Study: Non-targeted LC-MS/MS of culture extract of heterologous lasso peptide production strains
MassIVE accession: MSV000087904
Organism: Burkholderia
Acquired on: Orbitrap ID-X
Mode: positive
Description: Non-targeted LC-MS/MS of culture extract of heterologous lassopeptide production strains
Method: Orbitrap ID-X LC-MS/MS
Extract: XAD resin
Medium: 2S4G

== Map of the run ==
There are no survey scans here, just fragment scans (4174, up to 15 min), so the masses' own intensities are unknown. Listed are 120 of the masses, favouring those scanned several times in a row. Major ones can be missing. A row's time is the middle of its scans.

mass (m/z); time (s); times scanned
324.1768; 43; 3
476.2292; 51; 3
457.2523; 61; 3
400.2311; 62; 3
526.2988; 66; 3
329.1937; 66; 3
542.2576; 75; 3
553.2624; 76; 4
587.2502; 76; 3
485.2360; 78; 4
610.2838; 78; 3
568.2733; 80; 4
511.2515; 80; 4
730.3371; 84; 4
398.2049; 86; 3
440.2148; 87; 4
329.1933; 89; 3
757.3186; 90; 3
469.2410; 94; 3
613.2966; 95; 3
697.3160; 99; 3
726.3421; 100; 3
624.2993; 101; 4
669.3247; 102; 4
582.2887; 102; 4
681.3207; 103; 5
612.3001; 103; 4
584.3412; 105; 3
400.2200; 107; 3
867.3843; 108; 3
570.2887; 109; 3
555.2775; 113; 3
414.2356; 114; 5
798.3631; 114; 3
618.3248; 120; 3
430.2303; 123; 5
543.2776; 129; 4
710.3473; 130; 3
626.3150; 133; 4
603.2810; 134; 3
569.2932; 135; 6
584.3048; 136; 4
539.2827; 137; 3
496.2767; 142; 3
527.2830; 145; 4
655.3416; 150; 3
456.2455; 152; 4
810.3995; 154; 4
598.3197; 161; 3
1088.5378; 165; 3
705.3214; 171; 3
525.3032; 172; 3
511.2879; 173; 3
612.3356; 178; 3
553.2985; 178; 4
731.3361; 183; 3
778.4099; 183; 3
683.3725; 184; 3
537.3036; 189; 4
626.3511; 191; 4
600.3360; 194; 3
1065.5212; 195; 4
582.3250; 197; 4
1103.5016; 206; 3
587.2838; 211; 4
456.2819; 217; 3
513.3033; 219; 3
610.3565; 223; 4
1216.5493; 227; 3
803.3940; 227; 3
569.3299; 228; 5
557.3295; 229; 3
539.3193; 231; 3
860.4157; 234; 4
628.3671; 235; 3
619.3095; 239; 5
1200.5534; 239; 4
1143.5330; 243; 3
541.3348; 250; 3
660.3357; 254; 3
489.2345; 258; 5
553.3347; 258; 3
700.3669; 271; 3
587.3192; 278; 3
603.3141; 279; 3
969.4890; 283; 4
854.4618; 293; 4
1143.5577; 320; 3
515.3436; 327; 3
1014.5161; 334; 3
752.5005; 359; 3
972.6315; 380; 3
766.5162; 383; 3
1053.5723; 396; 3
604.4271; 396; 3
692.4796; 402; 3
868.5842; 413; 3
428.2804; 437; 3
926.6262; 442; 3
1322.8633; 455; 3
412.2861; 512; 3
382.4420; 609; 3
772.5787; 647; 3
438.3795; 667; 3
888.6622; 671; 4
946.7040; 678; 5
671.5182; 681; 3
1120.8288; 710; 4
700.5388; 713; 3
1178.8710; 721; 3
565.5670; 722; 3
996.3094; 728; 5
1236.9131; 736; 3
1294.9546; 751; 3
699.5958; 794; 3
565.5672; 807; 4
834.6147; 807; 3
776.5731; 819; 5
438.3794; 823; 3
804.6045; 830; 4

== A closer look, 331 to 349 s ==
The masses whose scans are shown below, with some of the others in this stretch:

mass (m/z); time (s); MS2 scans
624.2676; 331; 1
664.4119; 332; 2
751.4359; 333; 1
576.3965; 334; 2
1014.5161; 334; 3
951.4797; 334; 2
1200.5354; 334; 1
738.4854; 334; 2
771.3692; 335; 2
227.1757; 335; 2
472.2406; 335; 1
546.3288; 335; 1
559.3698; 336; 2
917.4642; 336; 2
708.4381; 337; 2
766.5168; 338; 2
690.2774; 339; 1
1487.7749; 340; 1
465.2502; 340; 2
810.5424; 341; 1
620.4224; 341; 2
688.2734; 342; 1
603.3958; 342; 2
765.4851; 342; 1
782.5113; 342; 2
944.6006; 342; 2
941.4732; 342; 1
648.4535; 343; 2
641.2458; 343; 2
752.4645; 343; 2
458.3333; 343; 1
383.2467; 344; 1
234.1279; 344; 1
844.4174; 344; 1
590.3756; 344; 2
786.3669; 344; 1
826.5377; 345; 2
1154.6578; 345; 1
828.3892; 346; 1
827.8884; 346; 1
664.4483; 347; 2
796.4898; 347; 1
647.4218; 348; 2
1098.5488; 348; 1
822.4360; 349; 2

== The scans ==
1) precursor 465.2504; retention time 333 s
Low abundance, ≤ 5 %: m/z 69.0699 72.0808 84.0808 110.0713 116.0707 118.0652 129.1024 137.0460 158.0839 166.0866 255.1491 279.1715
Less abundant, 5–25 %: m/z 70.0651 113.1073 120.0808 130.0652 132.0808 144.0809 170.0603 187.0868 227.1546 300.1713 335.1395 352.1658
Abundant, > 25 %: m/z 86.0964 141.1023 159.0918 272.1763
[M+H]+ of C26H32N4O4; a weak lead is CCC(C)C(N)C(=O)NC(Cc1c[nH]c2ccccc12)C(=O)NC(Cc1ccccc1)C(=O)O or something close to it. Estimated probability 0.53.
Annotated peaks:
- m/z 69.0699 C5H9+
- m/z 70.0651 C4H8N+
- m/z 86.0964 C5H12N+
- m/z 113.1073 C6H13N2+
- m/z 120.0808 C8H10N+
- m/z 130.0652 C9H8N+
- m/z 132.0808 C9H10N+
- m/z 141.1023 C7H13N2O+
- m/z 144.0809 C10H10N+
- m/z 159.0918 C10H11N2+
- m/z 170.0603 C11H8NO+
- m/z 187.0868 C11H11N2O+
- m/z 227.1546 C15H19N2+
- m/z 272.1763 C16H22N3O+
- m/z 300.1713 C17H22N3O2+
- m/z 335.1395 C20H19N2O3+
- m/z 352.1658 C20H22N3O3+

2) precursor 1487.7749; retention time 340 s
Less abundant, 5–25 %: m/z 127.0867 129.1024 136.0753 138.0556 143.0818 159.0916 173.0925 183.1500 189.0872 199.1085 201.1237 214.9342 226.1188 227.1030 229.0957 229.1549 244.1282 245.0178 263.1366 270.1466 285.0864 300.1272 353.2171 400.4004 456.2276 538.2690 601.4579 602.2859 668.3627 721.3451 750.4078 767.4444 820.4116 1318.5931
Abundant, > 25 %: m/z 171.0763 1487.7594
Low-mass fragments fit 173.0925 C7H13N2O3+, 171.0763 C7H11N2O3+, 159.0916 C10H11N2+, 143.0818 C6H11N2O2+, 138.0556 C7H8NO2+, 129.1024 C6H13N2O+.

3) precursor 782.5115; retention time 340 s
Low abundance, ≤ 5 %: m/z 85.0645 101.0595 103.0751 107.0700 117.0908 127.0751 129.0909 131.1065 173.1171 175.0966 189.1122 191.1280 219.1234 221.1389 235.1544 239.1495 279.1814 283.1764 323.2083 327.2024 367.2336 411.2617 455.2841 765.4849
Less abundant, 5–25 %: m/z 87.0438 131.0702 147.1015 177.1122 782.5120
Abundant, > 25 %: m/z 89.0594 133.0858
Best ion formula, uncertain: C35H76NO17+. Estimated probability 0.63.
Annotated peaks:
- m/z 87.0438 C4H7O2+
- m/z 89.0594 C4H9O2+
- m/z 101.0595 C5H9O2+
- m/z 103.0751 C5H11O2+
- m/z 131.0702 C6H11O3+
- m/z 133.0858 C6H13O3+
- m/z 147.1015 C7H15O3+
- m/z 175.0966 C8H15O4+
- m/z 177.1122 C8H17O4+
- m/z 191.1280 C9H19O4+
- m/z 221.1389 C10H21O5+
- m/z 782.5120 precursor

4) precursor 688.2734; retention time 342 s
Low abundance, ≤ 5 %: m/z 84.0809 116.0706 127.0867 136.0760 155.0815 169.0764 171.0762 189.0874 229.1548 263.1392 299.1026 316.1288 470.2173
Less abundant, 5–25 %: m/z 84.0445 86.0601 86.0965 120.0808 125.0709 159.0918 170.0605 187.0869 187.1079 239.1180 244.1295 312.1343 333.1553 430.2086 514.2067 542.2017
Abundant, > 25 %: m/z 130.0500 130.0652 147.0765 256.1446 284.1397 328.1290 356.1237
Low-mass fragments fit 159.0918 C10H11N2+, 147.0765 C5H11N2O3+, 130.0652 C9H8N+, 130.0500 C5H8NO3+, 125.0709 C6H9N2O+, 120.0808 C8H10N+, 86.0965 C5H12N+, 86.0601 C4H8NO+, 84.0445 C4H6NO+.

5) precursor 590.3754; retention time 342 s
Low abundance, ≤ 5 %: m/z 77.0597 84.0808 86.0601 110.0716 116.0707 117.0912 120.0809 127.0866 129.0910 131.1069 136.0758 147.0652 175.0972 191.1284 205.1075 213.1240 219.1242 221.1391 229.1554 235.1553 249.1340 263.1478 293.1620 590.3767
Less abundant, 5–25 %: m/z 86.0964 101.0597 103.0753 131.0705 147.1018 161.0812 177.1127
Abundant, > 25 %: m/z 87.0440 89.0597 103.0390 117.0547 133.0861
C26H56NO13+; most likely C26H52O13 as [M+NH4]+. No structure assigned. Estimated probability 0.99.
Annotated peaks:
- m/z 87.0440 C4H7O2+
- m/z 89.0597 C4H9O2+
- m/z 101.0597 C5H9O2+
- m/z 103.0390 C4H7O3+
- m/z 103.0753 C5H11O2+
- m/z 117.0547 C5H9O3+
- m/z 131.0705 C6H11O3+
- m/z 133.0861 C6H13O3+
- m/z 147.1018 C7H15O3+
- m/z 161.0812 C7H13O4+
- m/z 177.1127 C8H17O4+
- m/z 590.3767 precursor
Structure candidates for C26H52O13 [M+NH4]+, most likely first:
- COC(=O)COCCOCCOCCOCCOCCOCCOCCOCCOCCOCCOC(C)C, p=7%
- CC(C)(C)OC(=O)COCCOCCOCCOCCOCCOCCOCCOCCOCCOCCO, p=5%
- something else, p=88%

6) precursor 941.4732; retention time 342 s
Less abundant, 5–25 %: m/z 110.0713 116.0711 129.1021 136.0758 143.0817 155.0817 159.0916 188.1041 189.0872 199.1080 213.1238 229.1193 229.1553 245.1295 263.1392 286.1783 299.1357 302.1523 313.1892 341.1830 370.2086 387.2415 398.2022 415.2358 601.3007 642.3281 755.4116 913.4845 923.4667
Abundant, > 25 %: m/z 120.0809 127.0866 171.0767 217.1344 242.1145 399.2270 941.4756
Low-mass fragments fit 171.0767 C7H11N2O3+, 159.0916 C10H11N2+, 143.0817 C6H11N2O2+, 136.0758 C8H10NO+, 129.1021 C6H13N2O+, 120.0809 C8H10N+, 116.0711 C5H10NO2+, 110.0713 C5H8N3+.

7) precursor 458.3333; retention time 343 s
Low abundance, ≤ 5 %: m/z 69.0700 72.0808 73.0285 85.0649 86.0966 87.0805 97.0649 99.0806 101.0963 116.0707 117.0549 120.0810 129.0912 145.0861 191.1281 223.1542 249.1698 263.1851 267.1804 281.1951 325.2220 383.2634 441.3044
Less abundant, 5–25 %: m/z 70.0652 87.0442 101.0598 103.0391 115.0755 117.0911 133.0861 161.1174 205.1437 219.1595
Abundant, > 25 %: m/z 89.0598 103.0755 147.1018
C21H48NO9+; most likely C21H44O9 as [M+NH4]+. No structure assigned. Estimated probability 0.91.
Annotated peaks:
- m/z 87.0442 C4H7O2+
- m/z 89.0598 C4H9O2+
- m/z 101.0598 C5H9O2+
- m/z 103.0391 C4H7O3+
- m/z 103.0755 C5H11O2+
- m/z 115.0755 C6H11O2+
- m/z 117.0911 C6H13O2+
- m/z 133.0861 C6H13O3+
- m/z 147.1018 C7H15O3+
- m/z 161.1174 C8H17O3+
- m/z 205.1437 C10H21O4+
- m/z 219.1595 C11H23O4+
- m/z 223.1542 C10H23O5+
- m/z 441.3044 C21H45O9+

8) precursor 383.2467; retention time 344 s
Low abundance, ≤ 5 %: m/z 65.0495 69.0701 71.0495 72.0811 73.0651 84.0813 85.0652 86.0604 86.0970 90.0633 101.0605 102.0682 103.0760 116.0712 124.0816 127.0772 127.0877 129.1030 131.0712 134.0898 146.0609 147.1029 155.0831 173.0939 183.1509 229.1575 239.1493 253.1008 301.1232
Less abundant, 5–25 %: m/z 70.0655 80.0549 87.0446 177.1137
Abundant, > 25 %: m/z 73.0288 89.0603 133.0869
Low-mass fragments fit 89.0603 C4H9O2+, 87.0446 C4H7O2+, 73.0288 C3H5O2+, 70.0655 C4H8N+.

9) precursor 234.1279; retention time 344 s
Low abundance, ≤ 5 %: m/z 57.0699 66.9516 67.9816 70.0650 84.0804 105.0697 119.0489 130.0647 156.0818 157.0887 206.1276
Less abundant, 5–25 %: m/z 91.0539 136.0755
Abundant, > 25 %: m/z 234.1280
C17H16N+; most likely C17H15N as [M+H]+. No structure assigned. Estimated probability 0.73.
Annotated peaks:
- m/z 57.0699 C4H9+
- m/z 70.0650 C4H8N+
- m/z 84.0804 C5H10N+
- m/z 91.0539 C7H7+
- m/z 105.0697 C8H9+
- m/z 130.0647 C9H8N+
- m/z 156.0818 C11H10N+
- m/z 157.0887 C11H11N+•
- m/z 234.1280 precursor

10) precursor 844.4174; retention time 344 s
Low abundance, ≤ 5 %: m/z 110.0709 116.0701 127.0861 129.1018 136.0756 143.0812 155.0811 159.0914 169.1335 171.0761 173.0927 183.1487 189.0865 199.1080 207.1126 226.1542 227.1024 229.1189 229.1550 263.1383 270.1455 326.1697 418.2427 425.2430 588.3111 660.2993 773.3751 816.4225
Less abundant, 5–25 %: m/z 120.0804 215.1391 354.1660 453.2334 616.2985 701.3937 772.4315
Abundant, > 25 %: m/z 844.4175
Precursor loses CO to 816.4225. Low-mass fragments fit 171.0761 C7H11N2O3+, 169.1335 C9H17N2O+, 159.0914 C10H11N2+, 143.0812 C6H11N2O2+, 136.0756 C8H10NO+, 120.0804 C8H10N+, 116.0701 C5H10NO2+, 110.0709 C5H8N3+.

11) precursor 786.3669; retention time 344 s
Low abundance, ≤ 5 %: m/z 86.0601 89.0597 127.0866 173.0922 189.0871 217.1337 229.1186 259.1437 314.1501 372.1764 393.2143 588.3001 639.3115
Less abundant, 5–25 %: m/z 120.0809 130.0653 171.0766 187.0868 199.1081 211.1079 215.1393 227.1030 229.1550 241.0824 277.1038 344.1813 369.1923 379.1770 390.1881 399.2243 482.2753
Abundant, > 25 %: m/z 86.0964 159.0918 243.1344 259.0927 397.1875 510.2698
Low-mass fragments fit 171.0766 C7H11N2O3+, 159.0918 C10H11N2+, 130.0653 C9H8N+, 120.0809 C8H10N+, 86.0964 C5H12N+.

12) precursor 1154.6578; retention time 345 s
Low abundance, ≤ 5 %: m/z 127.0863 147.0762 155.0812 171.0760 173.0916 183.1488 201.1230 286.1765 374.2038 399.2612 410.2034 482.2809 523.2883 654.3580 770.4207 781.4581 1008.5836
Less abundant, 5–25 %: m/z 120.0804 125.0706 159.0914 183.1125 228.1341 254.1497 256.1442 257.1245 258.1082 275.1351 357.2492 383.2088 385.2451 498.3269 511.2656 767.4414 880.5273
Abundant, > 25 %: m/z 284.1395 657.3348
Low-mass fragments fit 159.0914 C10H11N2+, 120.0804 C8H10N+.

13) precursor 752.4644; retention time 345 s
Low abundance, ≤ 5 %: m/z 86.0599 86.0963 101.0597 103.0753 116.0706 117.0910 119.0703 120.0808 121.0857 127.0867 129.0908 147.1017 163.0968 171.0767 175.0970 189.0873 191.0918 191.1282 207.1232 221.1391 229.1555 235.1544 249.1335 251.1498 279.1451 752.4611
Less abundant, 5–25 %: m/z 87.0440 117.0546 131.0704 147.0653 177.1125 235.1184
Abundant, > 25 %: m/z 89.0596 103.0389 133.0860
C33H70NO17+; most likely C33H66O17 as [M+NH4]+. No structure assigned. Estimated probability 0.99.
Annotated peaks:
- m/z 87.0440 C4H7O2+
- m/z 89.0596 C4H9O2+
- m/z 103.0389 C4H7O3+
- m/z 117.0546 C5H9O3+
- m/z 131.0704 C6H11O3+
- m/z 133.0860 C6H13O3+
- m/z 147.0653 C6H11O4+
- m/z 177.1125 C8H17O4+
- m/z 235.1184 C10H19O6+
- m/z 752.4611 precursor

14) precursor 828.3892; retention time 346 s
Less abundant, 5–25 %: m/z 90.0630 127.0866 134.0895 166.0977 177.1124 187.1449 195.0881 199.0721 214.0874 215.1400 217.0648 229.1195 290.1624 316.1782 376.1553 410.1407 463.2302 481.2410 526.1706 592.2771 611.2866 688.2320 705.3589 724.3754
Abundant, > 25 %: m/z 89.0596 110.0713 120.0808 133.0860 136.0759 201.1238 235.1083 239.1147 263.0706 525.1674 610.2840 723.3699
Low-mass fragments fit 166.0977 C8H12N3O+, 136.0759 C8H10NO+, 133.0860 C6H13O3+, 120.0808 C8H10N+, 110.0713 C5H8N3+, 89.0596 C4H9O2+.

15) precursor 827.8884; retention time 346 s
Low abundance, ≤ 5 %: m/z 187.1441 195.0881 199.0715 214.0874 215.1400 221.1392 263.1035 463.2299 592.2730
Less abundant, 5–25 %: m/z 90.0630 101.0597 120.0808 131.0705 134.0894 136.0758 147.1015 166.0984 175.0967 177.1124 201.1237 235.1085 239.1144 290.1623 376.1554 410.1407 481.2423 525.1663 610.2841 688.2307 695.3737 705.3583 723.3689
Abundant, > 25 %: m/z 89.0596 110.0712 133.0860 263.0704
Low-mass fragments fit 147.1015 C7H15O3+, 136.0758 C8H10NO+, 133.0860 C6H13O3+, 131.0705 C6H11O3+, 120.0808 C8H10N+, 110.0712 C5H8N3+, 101.0597 C5H9O2+, 89.0596 C4H9O2+.

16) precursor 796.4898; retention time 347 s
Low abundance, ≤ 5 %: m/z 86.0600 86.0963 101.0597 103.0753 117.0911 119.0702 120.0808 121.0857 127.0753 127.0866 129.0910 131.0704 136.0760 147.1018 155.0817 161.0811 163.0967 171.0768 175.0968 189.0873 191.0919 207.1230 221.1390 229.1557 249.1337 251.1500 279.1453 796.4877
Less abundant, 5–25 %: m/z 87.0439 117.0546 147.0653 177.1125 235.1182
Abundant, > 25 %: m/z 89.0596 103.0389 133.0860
C35H74NO18+; most likely C35H70O18 as [M+NH4]+. No structure assigned. Estimated probability 0.93.
Annotated peaks:
- m/z 87.0439 C4H7O2+
- m/z 89.0596 C4H9O2+
- m/z 103.0389 C4H7O3+
- m/z 117.0546 C5H9O3+
- m/z 131.0704 C6H11O3+
- m/z 133.0860 C6H13O3+
- m/z 147.0653 C6H11O4+
- m/z 177.1125 C8H17O4+
- m/z 235.1182 C10H19O6+
- m/z 796.4877 precursor

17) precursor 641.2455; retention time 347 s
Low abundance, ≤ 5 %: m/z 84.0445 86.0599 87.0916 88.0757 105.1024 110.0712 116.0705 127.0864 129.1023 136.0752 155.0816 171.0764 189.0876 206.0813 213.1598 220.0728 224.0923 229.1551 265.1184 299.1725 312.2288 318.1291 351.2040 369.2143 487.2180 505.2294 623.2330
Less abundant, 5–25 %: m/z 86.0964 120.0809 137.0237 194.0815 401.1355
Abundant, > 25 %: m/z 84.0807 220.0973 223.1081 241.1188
C31H37N4O11+; most likely C31H36N4O11 as [M+H]+. No structure assigned. Estimated probability 0.98.
Annotated peaks:
- m/z 84.0807 C5H10N+
- m/z 86.0964 C5H12N+
- m/z 120.0809 C8H10N+
- m/z 137.0237 C7H5O3+
- m/z 194.0815 C10H12NO3+
- m/z 220.0973 C12H14NO3+
- m/z 223.1081 C11H15N2O3+
- m/z 224.0923 C11H14NO4+
- m/z 241.1188 C11H17N2O4+
- m/z 401.1355 C20H21N2O7+
Structure candidates for C31H36N4O11 [M+H]+, most likely first:
- O=C(NCCCCC(NC(=O)c1cccc(O)c1O)C(=O)NCCC(O)CNC(=O)c1cccc(O)c1O)c1cccc(O)c1O (in silico), p=9%
- O=C(NCCCCC(NC(=O)c1cccc(O)c1O)C(=O)NCCC(CO)NC(=O)c1cccc(O)c1O)c1cccc(O)c1O (in silico), p=4%
- something else, p=87%

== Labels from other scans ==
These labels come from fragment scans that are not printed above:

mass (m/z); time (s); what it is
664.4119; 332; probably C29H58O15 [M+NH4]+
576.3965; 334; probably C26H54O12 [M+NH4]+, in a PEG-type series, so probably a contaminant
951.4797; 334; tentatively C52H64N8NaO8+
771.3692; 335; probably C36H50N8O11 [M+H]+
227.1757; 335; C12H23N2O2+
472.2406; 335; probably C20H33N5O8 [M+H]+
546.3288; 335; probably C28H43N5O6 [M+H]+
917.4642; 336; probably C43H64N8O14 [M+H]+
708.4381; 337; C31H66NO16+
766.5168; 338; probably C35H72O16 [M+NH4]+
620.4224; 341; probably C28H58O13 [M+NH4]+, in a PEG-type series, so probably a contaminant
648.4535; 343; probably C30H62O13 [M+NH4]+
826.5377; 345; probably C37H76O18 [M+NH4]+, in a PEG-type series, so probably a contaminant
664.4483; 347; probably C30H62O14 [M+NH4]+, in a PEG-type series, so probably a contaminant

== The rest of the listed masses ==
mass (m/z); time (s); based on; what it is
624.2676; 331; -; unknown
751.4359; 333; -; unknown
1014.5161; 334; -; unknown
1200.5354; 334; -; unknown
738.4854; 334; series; likely a PEG-type polymer or detergent, in a series 44.026 Da apart in neutral mass
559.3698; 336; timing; probably [M+H]+ of the molecule that gives 576.3965 (C26H54O12), in a PEG-type series, so probably a contaminant
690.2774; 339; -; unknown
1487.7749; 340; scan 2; unknown
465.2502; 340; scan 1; tentatively CCC(C)C(N)C(=O)NC(Cc1c[nH]c2ccccc12)C(=O)NC(Cc1ccccc1)C(=O)O or an isomer, C26H32N4O4 [M+H]+
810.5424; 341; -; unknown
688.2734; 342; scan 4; unknown
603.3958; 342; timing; probably [M+H]+ of the molecule that gives 620.4224 (C28H58O13), in a PEG-type series, so probably a contaminant
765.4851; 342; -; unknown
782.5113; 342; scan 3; tentatively C35H76NO17+, in a PEG-type series, so probably a contaminant
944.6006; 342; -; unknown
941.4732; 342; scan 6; unknown
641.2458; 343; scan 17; probably C31H36N4O11 [M+H]+
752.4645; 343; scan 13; probably C33H66O17 [M+NH4]+
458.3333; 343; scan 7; probably C21H44O9 [M+NH4]+, in a PEG-type series, so probably a contaminant
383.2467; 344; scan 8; unknown
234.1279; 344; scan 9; probably C17H15N [M+H]+
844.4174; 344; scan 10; unknown
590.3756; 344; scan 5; probably C26H52O13 [M+NH4]+
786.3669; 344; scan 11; unknown
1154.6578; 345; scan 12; unknown
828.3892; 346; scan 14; unknown
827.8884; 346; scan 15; unknown
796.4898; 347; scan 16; probably C35H70O18 [M+NH4]+
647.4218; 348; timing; probably [M+H]+ of the molecule that gives 664.4483 (C30H62O14), in a PEG-type series, so probably a contaminant
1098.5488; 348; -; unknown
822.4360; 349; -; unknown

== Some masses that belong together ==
- At 334 s, 2 masses probably come from one molecule, C26H54O12, in a PEG-type series, so probably a contaminant: 576.3965 [M+NH4]+ and 559.3698 [M+H]+.
- At 341 s, 2 masses probably come from one molecule, C28H58O13, in a PEG-type series, so probably a contaminant: 620.4224 [M+NH4]+ and 603.3958 [M+H]+.
- At 347 s, 2 masses probably come from one molecule, C30H62O14, in a PEG-type series, so probably a contaminant: 664.4483 [M+NH4]+ and 647.4218 [M+H]+.